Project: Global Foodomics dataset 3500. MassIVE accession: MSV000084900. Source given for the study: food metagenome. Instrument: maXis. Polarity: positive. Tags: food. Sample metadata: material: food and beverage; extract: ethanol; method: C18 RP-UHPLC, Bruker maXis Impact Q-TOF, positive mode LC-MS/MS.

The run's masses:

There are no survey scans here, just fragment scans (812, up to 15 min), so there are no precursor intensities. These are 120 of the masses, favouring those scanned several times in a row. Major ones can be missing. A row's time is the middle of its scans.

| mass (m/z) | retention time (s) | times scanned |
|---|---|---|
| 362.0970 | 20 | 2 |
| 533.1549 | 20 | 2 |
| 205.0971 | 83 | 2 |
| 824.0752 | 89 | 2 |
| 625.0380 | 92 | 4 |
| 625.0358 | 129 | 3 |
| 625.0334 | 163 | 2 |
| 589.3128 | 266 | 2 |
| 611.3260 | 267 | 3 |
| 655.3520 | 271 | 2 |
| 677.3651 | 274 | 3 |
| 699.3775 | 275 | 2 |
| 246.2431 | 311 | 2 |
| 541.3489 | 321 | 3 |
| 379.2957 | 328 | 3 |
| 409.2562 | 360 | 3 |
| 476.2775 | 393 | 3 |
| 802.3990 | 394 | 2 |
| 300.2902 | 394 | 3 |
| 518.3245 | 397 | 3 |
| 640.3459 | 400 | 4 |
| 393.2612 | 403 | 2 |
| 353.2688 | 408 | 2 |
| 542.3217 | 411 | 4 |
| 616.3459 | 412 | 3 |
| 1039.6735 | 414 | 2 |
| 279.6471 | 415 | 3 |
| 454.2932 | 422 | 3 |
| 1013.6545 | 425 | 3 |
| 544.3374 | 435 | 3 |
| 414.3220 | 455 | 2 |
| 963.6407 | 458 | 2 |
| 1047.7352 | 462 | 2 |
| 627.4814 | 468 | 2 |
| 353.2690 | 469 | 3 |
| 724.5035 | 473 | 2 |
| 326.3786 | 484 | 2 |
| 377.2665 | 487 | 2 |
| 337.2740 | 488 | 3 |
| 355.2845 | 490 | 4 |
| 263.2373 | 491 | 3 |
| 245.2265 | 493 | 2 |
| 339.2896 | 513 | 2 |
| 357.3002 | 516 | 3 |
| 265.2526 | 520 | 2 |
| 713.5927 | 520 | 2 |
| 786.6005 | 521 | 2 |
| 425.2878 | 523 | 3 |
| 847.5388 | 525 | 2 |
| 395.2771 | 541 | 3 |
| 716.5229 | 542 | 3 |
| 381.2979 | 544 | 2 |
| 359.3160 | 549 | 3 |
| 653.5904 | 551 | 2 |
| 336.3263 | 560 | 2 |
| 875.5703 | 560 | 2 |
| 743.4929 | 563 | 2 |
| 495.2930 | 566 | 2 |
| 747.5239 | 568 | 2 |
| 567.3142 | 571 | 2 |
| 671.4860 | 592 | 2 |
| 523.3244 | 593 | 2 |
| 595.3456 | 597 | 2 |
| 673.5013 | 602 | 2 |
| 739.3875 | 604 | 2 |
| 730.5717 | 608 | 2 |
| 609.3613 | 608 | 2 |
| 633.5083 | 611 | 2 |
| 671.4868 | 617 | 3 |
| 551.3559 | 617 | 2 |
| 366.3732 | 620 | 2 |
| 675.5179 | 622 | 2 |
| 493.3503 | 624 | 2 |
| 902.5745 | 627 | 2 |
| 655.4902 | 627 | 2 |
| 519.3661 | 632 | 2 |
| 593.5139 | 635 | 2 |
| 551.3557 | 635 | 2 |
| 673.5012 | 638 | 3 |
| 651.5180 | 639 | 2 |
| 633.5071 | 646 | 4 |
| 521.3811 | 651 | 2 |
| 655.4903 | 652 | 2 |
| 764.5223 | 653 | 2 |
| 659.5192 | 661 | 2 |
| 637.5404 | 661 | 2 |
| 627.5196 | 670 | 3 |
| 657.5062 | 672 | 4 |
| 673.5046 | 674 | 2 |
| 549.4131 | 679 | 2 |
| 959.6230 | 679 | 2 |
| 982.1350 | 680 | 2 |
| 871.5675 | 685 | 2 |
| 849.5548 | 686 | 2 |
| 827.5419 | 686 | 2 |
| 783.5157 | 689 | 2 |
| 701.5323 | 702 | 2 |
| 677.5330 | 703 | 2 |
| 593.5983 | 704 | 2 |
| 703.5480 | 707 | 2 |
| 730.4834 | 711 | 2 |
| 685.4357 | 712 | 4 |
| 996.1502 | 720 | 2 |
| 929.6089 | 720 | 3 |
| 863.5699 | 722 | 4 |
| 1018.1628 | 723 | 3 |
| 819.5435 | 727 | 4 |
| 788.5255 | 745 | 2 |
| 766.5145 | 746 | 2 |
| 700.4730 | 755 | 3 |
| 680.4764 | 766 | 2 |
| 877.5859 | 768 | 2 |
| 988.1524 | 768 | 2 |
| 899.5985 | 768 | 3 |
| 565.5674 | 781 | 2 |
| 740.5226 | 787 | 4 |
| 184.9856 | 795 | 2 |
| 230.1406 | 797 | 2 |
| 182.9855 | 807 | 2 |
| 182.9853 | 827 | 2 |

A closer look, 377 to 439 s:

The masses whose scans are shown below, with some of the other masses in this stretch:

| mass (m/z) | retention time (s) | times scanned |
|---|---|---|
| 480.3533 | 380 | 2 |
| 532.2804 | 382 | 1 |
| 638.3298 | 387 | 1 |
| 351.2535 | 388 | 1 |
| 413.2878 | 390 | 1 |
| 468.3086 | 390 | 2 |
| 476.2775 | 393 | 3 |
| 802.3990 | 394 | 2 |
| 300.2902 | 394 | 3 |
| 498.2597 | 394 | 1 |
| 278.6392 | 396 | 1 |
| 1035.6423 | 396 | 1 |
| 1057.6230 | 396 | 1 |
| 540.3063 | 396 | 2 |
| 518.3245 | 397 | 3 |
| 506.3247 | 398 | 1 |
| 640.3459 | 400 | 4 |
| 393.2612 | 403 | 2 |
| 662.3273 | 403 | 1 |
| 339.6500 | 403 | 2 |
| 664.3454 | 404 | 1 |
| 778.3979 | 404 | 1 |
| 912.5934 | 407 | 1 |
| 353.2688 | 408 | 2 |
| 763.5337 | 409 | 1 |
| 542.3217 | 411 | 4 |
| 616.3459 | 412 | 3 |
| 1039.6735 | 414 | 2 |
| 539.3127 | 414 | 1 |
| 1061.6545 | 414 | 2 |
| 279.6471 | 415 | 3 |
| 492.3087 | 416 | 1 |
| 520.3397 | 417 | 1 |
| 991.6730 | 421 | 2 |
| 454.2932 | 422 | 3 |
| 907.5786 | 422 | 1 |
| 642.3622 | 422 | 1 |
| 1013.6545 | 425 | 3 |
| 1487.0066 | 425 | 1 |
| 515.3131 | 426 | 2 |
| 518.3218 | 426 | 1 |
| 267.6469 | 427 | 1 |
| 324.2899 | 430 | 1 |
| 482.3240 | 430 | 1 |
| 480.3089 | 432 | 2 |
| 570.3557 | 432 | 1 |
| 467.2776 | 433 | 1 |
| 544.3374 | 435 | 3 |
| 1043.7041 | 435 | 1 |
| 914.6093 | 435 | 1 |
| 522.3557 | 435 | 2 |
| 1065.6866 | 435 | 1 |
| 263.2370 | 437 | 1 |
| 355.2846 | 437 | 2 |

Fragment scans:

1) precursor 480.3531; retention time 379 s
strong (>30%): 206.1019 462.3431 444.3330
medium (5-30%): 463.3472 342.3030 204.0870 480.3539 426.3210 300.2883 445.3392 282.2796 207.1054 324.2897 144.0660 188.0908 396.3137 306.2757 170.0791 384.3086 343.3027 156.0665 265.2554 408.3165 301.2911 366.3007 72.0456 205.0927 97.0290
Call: Ion C24H50NO8+, likely [M+H]+ of C24H49NO8; structure open.
Peak formulas, by exact mass:
  m/z 480.3539 precursor
  m/z 462.3431 C24H48NO7+ (loss of H2O)
  m/z 444.3330 C24H46NO6+ (loss of 2 H2O)
  m/z 426.3210 C24H44NO5+ (loss of 3 H2O)
  m/z 366.3007 C22H40NO3+
  m/z 282.2796 C18H36NO+ (loss of C6H14O7)
  m/z 206.1019 C8H16NO5+
  m/z 204.0870 C8H14NO5+
  m/z 156.0665 C7H10NO3+
  m/z 144.0660 C6H10NO3+
  m/z 97.0290 C5H5O2+

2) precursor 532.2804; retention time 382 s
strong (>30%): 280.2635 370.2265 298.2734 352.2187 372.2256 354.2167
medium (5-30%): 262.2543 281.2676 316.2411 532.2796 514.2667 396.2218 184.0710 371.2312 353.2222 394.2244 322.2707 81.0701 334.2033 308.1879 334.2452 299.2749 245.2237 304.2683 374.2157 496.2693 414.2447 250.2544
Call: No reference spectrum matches. No formula scored well. Losses from the precursor: C6H12O6 to 352.2187. Low-mass fragments fit 81.0701 C6H9+.

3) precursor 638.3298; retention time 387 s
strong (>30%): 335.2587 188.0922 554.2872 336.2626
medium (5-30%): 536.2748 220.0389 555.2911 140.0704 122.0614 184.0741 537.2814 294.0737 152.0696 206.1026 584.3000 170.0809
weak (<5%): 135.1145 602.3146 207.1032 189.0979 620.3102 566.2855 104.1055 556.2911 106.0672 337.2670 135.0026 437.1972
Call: [M+H]+ of C29H52NO12P; a weak lead is Hexosyl LPE 18:3, CCC=CCC=CCC=CCCCCCCCC(=O)OC(CO)COP(=O)(O)OCCNC1OC(CO)C(O)C(O)C1O or something close to it. Likely class: Glycerophospholipids.
Candidates for C29H52NO12P [M+H]+, with the chance of each:
  Hexosyl LPE 18:3, CCC=CCC=CCC=CCCCCCCCC(=O)OC(CO)COP(=O)(O)OCCNC1OC(CO)C(O)C(O)C1O 19%
  CCC=CCC=CCC=CCCCCCCCC(=O)OCC(O)COP(=O)(O)OCCNCC1(O)OCC(O)C(O)C1O (in silico) 7%
  CCC=CCC=CCC=CCCCCCCCC(=O)OC(CO)COP(=O)(O)OCCNCC1(O)OCC(O)C(O)C1O (in silico) 4%
  none of these 70%
Peak formulas, by exact mass:
  m/z 584.3000 C29H47NO9P+ (loss of 3 H2O)
  m/z 554.2872 C28H45NO8P+
  m/z 536.2748 C25H45O10P+•
  m/z 335.2587 C21H35O3+
  m/z 294.0737 C10H17NO7P+
  m/z 206.1026 C8H16NO5+
  m/z 188.0922 C8H14NO4+
  m/z 184.0741 C5H15NO4P+
  m/z 170.0809 C8H12NO3+
  m/z 140.0704 C7H10NO2+

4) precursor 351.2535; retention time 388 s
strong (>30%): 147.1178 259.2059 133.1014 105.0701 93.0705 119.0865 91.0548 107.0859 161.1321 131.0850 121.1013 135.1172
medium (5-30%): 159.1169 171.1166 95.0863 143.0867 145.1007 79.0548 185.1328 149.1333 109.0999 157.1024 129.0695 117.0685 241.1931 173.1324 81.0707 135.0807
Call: Ion C21H35O4+, likely [M+H]+ of C21H34O4; structure open.
Peak formulas, by exact mass:
  m/z 259.2059 C18H27O+ (loss of C3H8O3)
  m/z 185.1328 C14H17+
  m/z 173.1324 C13H17+ (loss of C8H18O4)
  m/z 171.1166 C13H15+
  m/z 161.1321 C12H17+ (loss of C9H18O4)
  m/z 159.1169 C12H15+ (loss of C9H20O4)
  m/z 157.1024 C12H13+
  m/z 149.1333 C11H17+
  m/z 147.1178 C11H15+
  m/z 145.1007 C11H13+
  m/z 143.0867 C11H11+
  m/z 135.1172 C10H15+
  m/z 135.0807 C9H11O+
  m/z 133.1014 C10H13+
  m/z 131.0850 C10H11+
  m/z 129.0695 C10H9+
  m/z 121.1013 C9H13+
  m/z 119.0865 C9H11+
  m/z 107.0859 C8H11+
  m/z 105.0701 C8H9+
  m/z 95.0863 C7H11+
  m/z 93.0705 C7H9+
  m/z 91.0548 C7H7+
  m/z 81.0707 C6H9+
  m/z 79.0548 C6H7+

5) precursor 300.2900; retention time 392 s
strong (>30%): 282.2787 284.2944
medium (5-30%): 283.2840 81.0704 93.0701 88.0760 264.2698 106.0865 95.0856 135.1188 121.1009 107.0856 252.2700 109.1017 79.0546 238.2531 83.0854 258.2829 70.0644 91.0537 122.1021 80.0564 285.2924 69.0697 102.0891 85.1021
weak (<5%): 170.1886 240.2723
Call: The ion is C18H38NO2+.
Peak formulas, by exact mass:
  m/z 282.2787 C18H36NO+ (loss of H2O)
  m/z 264.2698 C18H34N+ (loss of 2 H2O)
  m/z 252.2700 C17H34N+ (loss of CH4O2)
  m/z 238.2531 C16H32N+ (loss of C2H6O2)
  m/z 121.1009 C9H13+
  m/z 109.1017 C8H13+
  m/z 107.0856 C8H11+
  m/z 95.0856 C7H11+
  m/z 93.0701 C7H9+
  m/z 91.0537 C7H7+
  m/z 85.1021 C6H13+
  m/z 83.0854 C6H11+
  m/z 81.0704 C6H9+
  m/z 79.0546 C6H7+
  m/z 69.0697 C5H9+

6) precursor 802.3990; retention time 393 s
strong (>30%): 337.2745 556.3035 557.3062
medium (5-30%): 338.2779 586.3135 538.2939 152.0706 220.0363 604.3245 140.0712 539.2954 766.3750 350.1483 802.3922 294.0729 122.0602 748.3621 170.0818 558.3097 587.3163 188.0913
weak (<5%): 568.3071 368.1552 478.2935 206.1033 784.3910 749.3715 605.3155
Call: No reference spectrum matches. No formula scored well. Low-mass fragments fit 170.0818 C8H12NO3+, 152.0706 C8H10NO2+, 140.0712 C7H10NO2+, 122.0602 C7H8NO+.

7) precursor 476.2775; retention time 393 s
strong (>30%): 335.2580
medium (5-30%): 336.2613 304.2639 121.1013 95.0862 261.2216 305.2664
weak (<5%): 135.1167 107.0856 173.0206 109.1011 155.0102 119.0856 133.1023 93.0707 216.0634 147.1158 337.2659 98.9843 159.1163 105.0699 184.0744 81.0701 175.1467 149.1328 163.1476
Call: Level 3: LPE 18:3 | C23H42NO7P | [M+H]+.
Peak formulas, by exact mass:
  m/z 335.2580 C21H35O3+ (loss of C2H8NO4P)
  m/z 304.2639 C20H34NO+ (loss of C3H9O6P)
  m/z 261.2216 C18H29O+
  m/z 173.0206 C3H10O6P+
  m/z 155.0102 C3H8O5P+
  m/z 135.1167 C10H15+
  m/z 121.1013 C9H13+
  m/z 109.1011 C8H13+
  m/z 107.0856 C8H11+
  m/z 95.0862 C7H11+

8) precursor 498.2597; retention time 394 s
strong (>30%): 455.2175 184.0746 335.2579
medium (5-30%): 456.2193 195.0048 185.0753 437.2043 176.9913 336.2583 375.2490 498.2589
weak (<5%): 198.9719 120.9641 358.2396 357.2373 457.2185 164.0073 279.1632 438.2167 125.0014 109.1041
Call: Elutes with scan 7, and the two masses fit one molecule, C23H42NO7P, as [M+H]+ there and [M+Na]+ here. A weak lead: LPE 18:3, C23H42NO7P, [M+Na]+.
Peak formulas, by exact mass:
  m/z 498.2589 precursor
  m/z 455.2175 C21H37NaO7P+ (loss of C2H5N)
  m/z 335.2579 C21H35O3+ (loss of C2H7NNaO4P)

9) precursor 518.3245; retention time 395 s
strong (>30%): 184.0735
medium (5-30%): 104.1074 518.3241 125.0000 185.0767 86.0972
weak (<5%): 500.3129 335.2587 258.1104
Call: LPC 18:3, C26H48NO7P, [M+H]+; lysophosphatidylcholine by its class-specific fragments.
Peak formulas, by exact mass:
  m/z 518.3241 precursor
  m/z 184.0735 C5H15NO4P+
  m/z 125.0000 C2H6O4P+
  m/z 104.1074 C5H14NO+
  m/z 86.0972 C5H12N+

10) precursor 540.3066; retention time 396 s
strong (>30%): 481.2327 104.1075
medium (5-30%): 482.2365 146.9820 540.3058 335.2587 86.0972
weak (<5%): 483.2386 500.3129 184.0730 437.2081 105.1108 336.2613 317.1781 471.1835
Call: Elutes with scan 9, and the two masses fit one molecule, C26H48NO7P, as [M+H]+ there and [M+Na]+ here. That would make the ion C26H48NNaO7P+.
Peak formulas, by exact mass:
  m/z 540.3058 precursor
  m/z 481.2327 C23H39NaO7P+ (loss of C3H9N)
  m/z 335.2587 C21H35O3+
  m/z 146.9820 C2H5NaO4P+
  m/z 104.1075 C5H14NO+
  m/z 86.0972 C5H12N+

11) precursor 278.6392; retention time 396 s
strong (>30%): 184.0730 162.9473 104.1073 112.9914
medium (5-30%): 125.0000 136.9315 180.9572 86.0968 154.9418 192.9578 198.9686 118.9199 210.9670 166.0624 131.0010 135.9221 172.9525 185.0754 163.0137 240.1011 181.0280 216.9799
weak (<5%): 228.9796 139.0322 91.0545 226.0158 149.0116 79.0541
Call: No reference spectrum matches. No formula scored well.

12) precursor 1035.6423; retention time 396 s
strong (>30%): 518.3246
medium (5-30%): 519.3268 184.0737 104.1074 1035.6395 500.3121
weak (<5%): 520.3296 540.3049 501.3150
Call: Elutes with scan 9, and together they fit one molecule, C26H48NO7P, as [M+H]+ there and [2M+H]+ here. Likely the lipid LPC 18:3 (C26H48NO7P, [2M+H]+). Another ion of the same compound would help confirm this.
Peak formulas, by exact mass:
  m/z 1035.6395 precursor
  m/z 518.3246 C26H49NO7P+
  m/z 184.0737 C5H15NO4P+
  m/z 104.1074 C5H14NO+

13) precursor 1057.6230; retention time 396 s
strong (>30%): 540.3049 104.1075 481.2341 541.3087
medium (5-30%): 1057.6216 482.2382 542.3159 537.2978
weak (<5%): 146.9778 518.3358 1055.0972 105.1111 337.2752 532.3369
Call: Comes out with scan 9, and the two masses fit one molecule, C26H48NO7P, as [M+H]+ there and [2M+Na]+ here. So this ion is probably C52H96N2NaO14P2+.

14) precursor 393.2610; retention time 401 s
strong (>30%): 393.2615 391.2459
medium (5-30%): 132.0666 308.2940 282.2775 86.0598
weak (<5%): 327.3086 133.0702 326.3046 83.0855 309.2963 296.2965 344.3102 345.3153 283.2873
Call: Tentative composition C21H38NaO5+. A better scan would help confirm this.

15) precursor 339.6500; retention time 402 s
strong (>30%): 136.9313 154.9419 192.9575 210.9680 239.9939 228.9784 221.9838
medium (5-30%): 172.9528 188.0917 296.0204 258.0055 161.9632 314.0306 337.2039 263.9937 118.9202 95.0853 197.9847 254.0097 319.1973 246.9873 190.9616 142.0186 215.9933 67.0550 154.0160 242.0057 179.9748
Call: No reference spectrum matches. No formula scored well. Low-mass fragments fit 95.0853 C7H11+.

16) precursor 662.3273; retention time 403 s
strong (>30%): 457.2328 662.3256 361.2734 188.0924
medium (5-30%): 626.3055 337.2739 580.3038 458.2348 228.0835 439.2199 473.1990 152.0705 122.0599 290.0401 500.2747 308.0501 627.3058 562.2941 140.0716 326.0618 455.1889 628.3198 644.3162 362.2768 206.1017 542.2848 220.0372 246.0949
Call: [M+Na]+ of C29H54NO12P; a weak lead is CCCCCC=CCC=CCCCCCCCC(=O)OCC(O)COP(=O)(O)OCCNCC1(O)OCC(O)C(O)C1O or something close to it. Likely class: Glycerophospholipids. Another ion of the same compound would help confirm this.
Peak formulas, by exact mass:
  m/z 662.3256 precursor
  m/z 542.2848 C25H46NNaO8P+ (loss of C4H8O4)
  m/z 500.2747 C23H44NNaO7P+ (loss of C6H10O5)
  m/z 457.2328 C21H39NaO7P+
  m/z 439.2199 C20H34NNaO8+•
  m/z 361.2734 C23H37O3+
  m/z 337.2739 C21H37O3+
  m/z 326.0618 C8H18NNaO9P+
  m/z 290.0401 C8H14NNaO7P+
  m/z 246.0949 C8H17NNaO6+
  m/z 188.0924 C8H14NO4+
  m/z 152.0705 C8H10NO2+
  m/z 140.0716 C7H10NO2+
  m/z 122.0599 C7H8NO+

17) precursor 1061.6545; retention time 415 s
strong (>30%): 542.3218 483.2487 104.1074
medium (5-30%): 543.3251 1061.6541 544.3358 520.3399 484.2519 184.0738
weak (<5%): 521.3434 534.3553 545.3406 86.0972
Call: Tentative composition C52H100N2NaO14P2+. Much of the strong signal is not assigned to this ion.

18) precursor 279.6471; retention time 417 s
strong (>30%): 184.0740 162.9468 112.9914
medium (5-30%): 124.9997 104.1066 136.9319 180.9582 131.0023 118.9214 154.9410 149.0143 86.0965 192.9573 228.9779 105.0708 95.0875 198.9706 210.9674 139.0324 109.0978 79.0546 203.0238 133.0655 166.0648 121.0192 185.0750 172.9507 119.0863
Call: Likely inorganic or metal-containing ion. A better scan would help confirm this.

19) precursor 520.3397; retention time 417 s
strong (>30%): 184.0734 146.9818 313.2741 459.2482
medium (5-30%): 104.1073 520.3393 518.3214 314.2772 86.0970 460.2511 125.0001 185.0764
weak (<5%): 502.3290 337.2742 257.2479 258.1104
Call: A weak lead: LPC 18:2, C26H50NO7P, [M+H]+.
Peak formulas, by exact mass:
  m/z 520.3393 precursor
  m/z 502.3290 C26H49NO6P+ (loss of H2O)
  m/z 313.2741 C19H37O3+
  m/z 184.0734 C5H15NO4P+
  m/z 125.0001 C2H6O4P+
  m/z 104.1073 C5H14NO+
  m/z 86.0970 C5H12N+

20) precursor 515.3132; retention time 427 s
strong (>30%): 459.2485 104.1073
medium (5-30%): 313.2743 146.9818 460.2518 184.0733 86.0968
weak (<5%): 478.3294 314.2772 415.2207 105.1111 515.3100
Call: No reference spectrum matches. No formula scored well. Low-mass fragments fit 104.1073 C5H14NO+, 86.0968 C5H12N+.

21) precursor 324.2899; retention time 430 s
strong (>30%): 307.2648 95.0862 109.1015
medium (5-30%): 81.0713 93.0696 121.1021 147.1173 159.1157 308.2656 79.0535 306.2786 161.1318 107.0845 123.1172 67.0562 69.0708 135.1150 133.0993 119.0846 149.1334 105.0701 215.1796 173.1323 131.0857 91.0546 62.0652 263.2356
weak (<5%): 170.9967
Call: The ion is C20H38NO2+.

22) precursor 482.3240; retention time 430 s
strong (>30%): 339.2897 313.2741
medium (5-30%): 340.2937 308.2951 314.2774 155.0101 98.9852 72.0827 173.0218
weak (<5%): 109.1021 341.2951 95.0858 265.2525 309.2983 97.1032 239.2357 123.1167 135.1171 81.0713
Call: Ion C23H49NO7P+, likely [M+H]+ of C23H48NO7P; structure open. Likely class: Glycerophospholipids.
Peak formulas, by exact mass:
  m/z 339.2897 C21H39O3+
  m/z 313.2741 C19H37O3+ (loss of C4H12NO4P)
  m/z 308.2951 C20H38NO+
  m/z 173.0218 C3H10O6P+
  m/z 155.0101 C3H8O5P+
  m/z 109.1021 C8H13+
  m/z 98.9852 H4O4P+

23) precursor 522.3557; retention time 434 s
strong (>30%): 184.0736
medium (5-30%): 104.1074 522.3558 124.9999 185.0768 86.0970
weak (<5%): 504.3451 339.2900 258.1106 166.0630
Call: [M+H]+ of LPC 18:1, C26H52NO7P (rule-based lipid annotation).
Peak formulas, by exact mass:
  m/z 522.3558 precursor
  m/z 504.3451 C26H51NO6P+ (loss of H2O)
  m/z 339.2900 C21H39O3+ (loss of C5H14NO4P)
  m/z 184.0736 C5H15NO4P+
  m/z 124.9999 C2H6O4P+
  m/z 104.1074 C5H14NO+
  m/z 86.0970 C5H12N+

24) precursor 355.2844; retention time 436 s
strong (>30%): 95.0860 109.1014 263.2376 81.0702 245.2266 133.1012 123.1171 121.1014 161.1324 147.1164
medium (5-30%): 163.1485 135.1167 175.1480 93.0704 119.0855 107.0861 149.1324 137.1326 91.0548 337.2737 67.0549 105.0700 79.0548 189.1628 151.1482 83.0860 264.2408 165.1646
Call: The ion is C21H39O4+. May be an in-source fragment.
Peak formulas, by exact mass:
  m/z 337.2737 C21H37O3+ (loss of H2O)
  m/z 263.2376 C18H31O+ (loss of C3H8O3)
  m/z 245.2266 C18H29+
  m/z 175.1480 C13H19+
  m/z 165.1646 C12H21+ (loss of C9H18O4)
  m/z 163.1485 C12H19+ (loss of C9H20O4)
  m/z 161.1324 C12H17+
  m/z 151.1482 C11H19+
  m/z 149.1324 C11H17+
  m/z 147.1164 C11H15+
  m/z 137.1326 C10H17+
  m/z 135.1167 C10H15+
  m/z 133.1012 C10H13+
  m/z 123.1171 C9H15+
  m/z 121.1014 C9H13+
  m/z 119.0855 C9H11+
  m/z 109.1014 C8H13+
  m/z 107.0861 C8H11+
  m/z 105.0700 C8H9+
  m/z 95.0860 C7H11+
  m/z 93.0704 C7H9+
  m/z 91.0548 C7H7+
  m/z 83.0860 C6H11+
  m/z 81.0702 C6H9+
  m/z 79.0548 C6H7+
  m/z 67.0549 C5H7+

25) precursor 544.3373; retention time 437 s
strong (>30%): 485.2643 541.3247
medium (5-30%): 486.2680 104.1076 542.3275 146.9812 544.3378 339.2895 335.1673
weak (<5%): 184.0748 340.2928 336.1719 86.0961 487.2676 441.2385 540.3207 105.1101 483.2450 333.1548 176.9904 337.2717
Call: Appears at about the same time as scan 23, and the two masses fit one molecule, C26H52NO7P, as [M+H]+ there and [M+Na]+ here. The ion is then C26H52NNaO7P+.

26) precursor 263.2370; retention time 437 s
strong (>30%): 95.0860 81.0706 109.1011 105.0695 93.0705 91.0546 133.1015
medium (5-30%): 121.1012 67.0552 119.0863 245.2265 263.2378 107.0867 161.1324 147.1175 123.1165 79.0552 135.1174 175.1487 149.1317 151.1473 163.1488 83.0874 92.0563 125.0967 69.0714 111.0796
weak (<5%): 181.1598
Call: The ion is C18H31O+. Likely class: Fatty Acyls.
Peak formulas, by exact mass:
  m/z 263.2378 precursor
  m/z 245.2265 C18H29+ (loss of H2O)
  m/z 181.1598 C12H21O+ (loss of C6H10)
  m/z 175.1487 C13H19+ (loss of C5H12O)
  m/z 163.1488 C12H19+ (loss of C6H12O)
  m/z 161.1324 C12H17+ (loss of C6H14O)
  m/z 147.1175 C11H15+ (loss of C7H16O)
  m/z 135.1174 C10H15+ (loss of C8H16O)
  m/z 133.1015 C10H13+ (loss of C8H18O)
  m/z 125.0967 C8H13O+ (loss of C10H18)
  m/z 123.1165 C9H15+ (loss of C9H16O)
  m/z 121.1012 C9H13+ (loss of C9H18O)
  m/z 119.0863 C9H11+ (loss of C9H20O)
  m/z 109.1011 C8H13+ (loss of C10H18O)
  m/z 107.0867 C8H11+ (loss of C10H20O)
  m/z 105.0695 C8H9+ (loss of C10H22O)
  m/z 95.0860 C7H11+ (loss of C11H20O)
  m/z 93.0705 C7H9+ (loss of C11H22O)
  m/z 91.0546 C7H7+ (loss of C11H24O)
  m/z 81.0706 C6H9+ (loss of C12H22O)
  m/z 79.0552 C6H7+ (loss of C12H24O)
  m/z 67.0552 C5H7+ (loss of C13H24O)

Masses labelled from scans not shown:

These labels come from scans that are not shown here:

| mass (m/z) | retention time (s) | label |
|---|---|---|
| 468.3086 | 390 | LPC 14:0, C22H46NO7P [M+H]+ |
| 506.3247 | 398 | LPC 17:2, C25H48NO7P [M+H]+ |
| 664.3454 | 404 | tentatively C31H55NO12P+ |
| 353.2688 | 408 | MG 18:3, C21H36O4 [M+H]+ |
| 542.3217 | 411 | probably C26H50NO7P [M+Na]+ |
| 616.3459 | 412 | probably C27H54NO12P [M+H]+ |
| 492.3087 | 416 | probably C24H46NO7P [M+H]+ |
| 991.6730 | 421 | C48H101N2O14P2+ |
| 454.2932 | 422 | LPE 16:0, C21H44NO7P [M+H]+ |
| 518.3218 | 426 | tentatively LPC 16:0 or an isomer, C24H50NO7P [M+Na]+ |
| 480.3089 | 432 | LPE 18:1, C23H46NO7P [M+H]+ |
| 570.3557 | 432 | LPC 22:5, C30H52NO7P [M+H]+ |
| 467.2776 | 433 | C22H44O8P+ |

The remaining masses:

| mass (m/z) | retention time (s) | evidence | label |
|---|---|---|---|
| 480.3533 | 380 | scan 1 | probably C24H49NO8 [M+H]+ |
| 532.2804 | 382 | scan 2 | unknown |
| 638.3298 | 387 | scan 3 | tentatively Hexosyl LPE 18:3 or an isomer, C29H52NO12P [M+H]+ |
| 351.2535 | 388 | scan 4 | probably C21H34O4 [M+H]+ |
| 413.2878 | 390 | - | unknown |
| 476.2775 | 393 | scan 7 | LPE 18:3, C23H42NO7P [M+H]+ |
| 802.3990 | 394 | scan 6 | unknown |
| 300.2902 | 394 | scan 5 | C18H38NO2+ |
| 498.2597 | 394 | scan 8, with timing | probably [M+Na]+ of the molecule that gives 476.2775 (LPE 18:3) |
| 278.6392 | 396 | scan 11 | unknown |
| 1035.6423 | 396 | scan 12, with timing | probably [2M+H]+ of the molecule that gives 518.3245 (LPC 18:3) |
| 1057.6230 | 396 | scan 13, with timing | probably [2M+Na]+ of the molecule that gives 518.3245 (LPC 18:3) |
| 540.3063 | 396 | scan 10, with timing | probably [M+Na]+ of the molecule that gives 518.3245 (LPC 18:3) |
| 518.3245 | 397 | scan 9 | LPC 18:3, C26H48NO7P [M+H]+ |
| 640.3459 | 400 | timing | probably [M+H]+ of the molecule that gives 662.3273 (C29H54NO12P) |
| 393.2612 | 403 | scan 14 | tentatively C21H38NaO5+ |
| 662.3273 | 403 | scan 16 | tentatively CCCCCC=CCC=CCCCCCCCC(=O)OCC(O)COP(=O)(O)OCCNCC1(O)OCC(O)C(O)C1O or an isomer, C29H54NO12P [M+Na]+ |
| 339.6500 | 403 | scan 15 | unknown |
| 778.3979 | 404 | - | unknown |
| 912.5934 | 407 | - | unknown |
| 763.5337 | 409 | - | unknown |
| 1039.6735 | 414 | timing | probably [2M+H]+ of the molecule that gives 520.3397 (tentatively LPC 18:2) |
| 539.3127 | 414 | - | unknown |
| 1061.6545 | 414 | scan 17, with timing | probably [2M+Na]+ of the molecule that gives 520.3397 (tentatively LPC 18:2) |
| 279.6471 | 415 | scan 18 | probably an inorganic or metal-containing ion |
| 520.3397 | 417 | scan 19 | tentatively LPC 18:2, C26H50NO7P [M+H]+ |
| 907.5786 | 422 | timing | probably [2M+H]+ of the molecule that gives 454.2932 (LPE 16:0) |
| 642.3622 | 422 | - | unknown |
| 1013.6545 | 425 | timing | probably [2M+Na]+ of the molecule that gives 518.3218 (tentatively LPC 16:0 or an isomer) |
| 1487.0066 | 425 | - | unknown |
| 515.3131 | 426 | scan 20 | unknown |
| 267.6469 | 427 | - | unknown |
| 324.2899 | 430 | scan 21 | probably C20H38NO2+ |
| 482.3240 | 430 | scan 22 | probably C23H48NO7P [M+H]+ |
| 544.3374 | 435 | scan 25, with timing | probably [M+Na]+ of the molecule that gives 522.3557 (LPC 18:1) |
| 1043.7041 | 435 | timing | probably [2M+H]+ of the molecule that gives 522.3557 (LPC 18:1) |
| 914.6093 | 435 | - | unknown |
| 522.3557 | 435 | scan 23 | LPC 18:1, C26H52NO7P [M+H]+ |
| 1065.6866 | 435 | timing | probably [2M+Na]+ of the molecule that gives 522.3557 (LPC 18:1) |
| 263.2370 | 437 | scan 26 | C18H31O+ |
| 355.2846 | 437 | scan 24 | C21H39O4+ |

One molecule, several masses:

- At 393 s, 2 masses probably come from one molecule, LPE 18:3 (C23H42NO7P): 476.2775 [M+H]+ and 498.2597 [M+Na]+.
- At 397 s, 4 masses probably come from one molecule, LPC 18:3 (C26H48NO7P): 518.3245 [M+H]+, 540.3063 [M+Na]+, 1035.6423 [2M+H]+ and 1057.6230 [2M+Na]+.
- At 403 s, 2 masses probably come from one molecule, tentatively CCCCCC=CCC=CCCCCCCCC(=O)OCC(O)COP(=O)(O)OCCNCC1(O)OCC(O)C(O)C1O or an isomer (C29H54NO12P): 662.3273 [M+Na]+ and 640.3459 [M+H]+.
- At 417 s, 3 masses probably come from one molecule, tentatively LPC 18:2 (C26H50NO7P): 520.3397 [M+H]+, 1039.6735 [2M+H]+ and 1061.6545 [2M+Na]+.
- At 422 s, 2 masses probably come from one molecule, LPE 16:0 (C21H44NO7P): 454.2932 [M+H]+ and 907.5786 [2M+H]+.
- At 426 s, 2 masses probably come from one molecule, tentatively LPC 16:0 or an isomer (C24H50NO7P): 518.3218 [M+Na]+ and 1013.6545 [2M+Na]+.
- At 435 s, 4 masses probably come from one molecule, LPC 18:1 (C26H52NO7P): 522.3557 [M+H]+, 544.3374 [M+Na]+, 1043.7041 [2M+H]+ and 1065.6866 [2M+Na]+.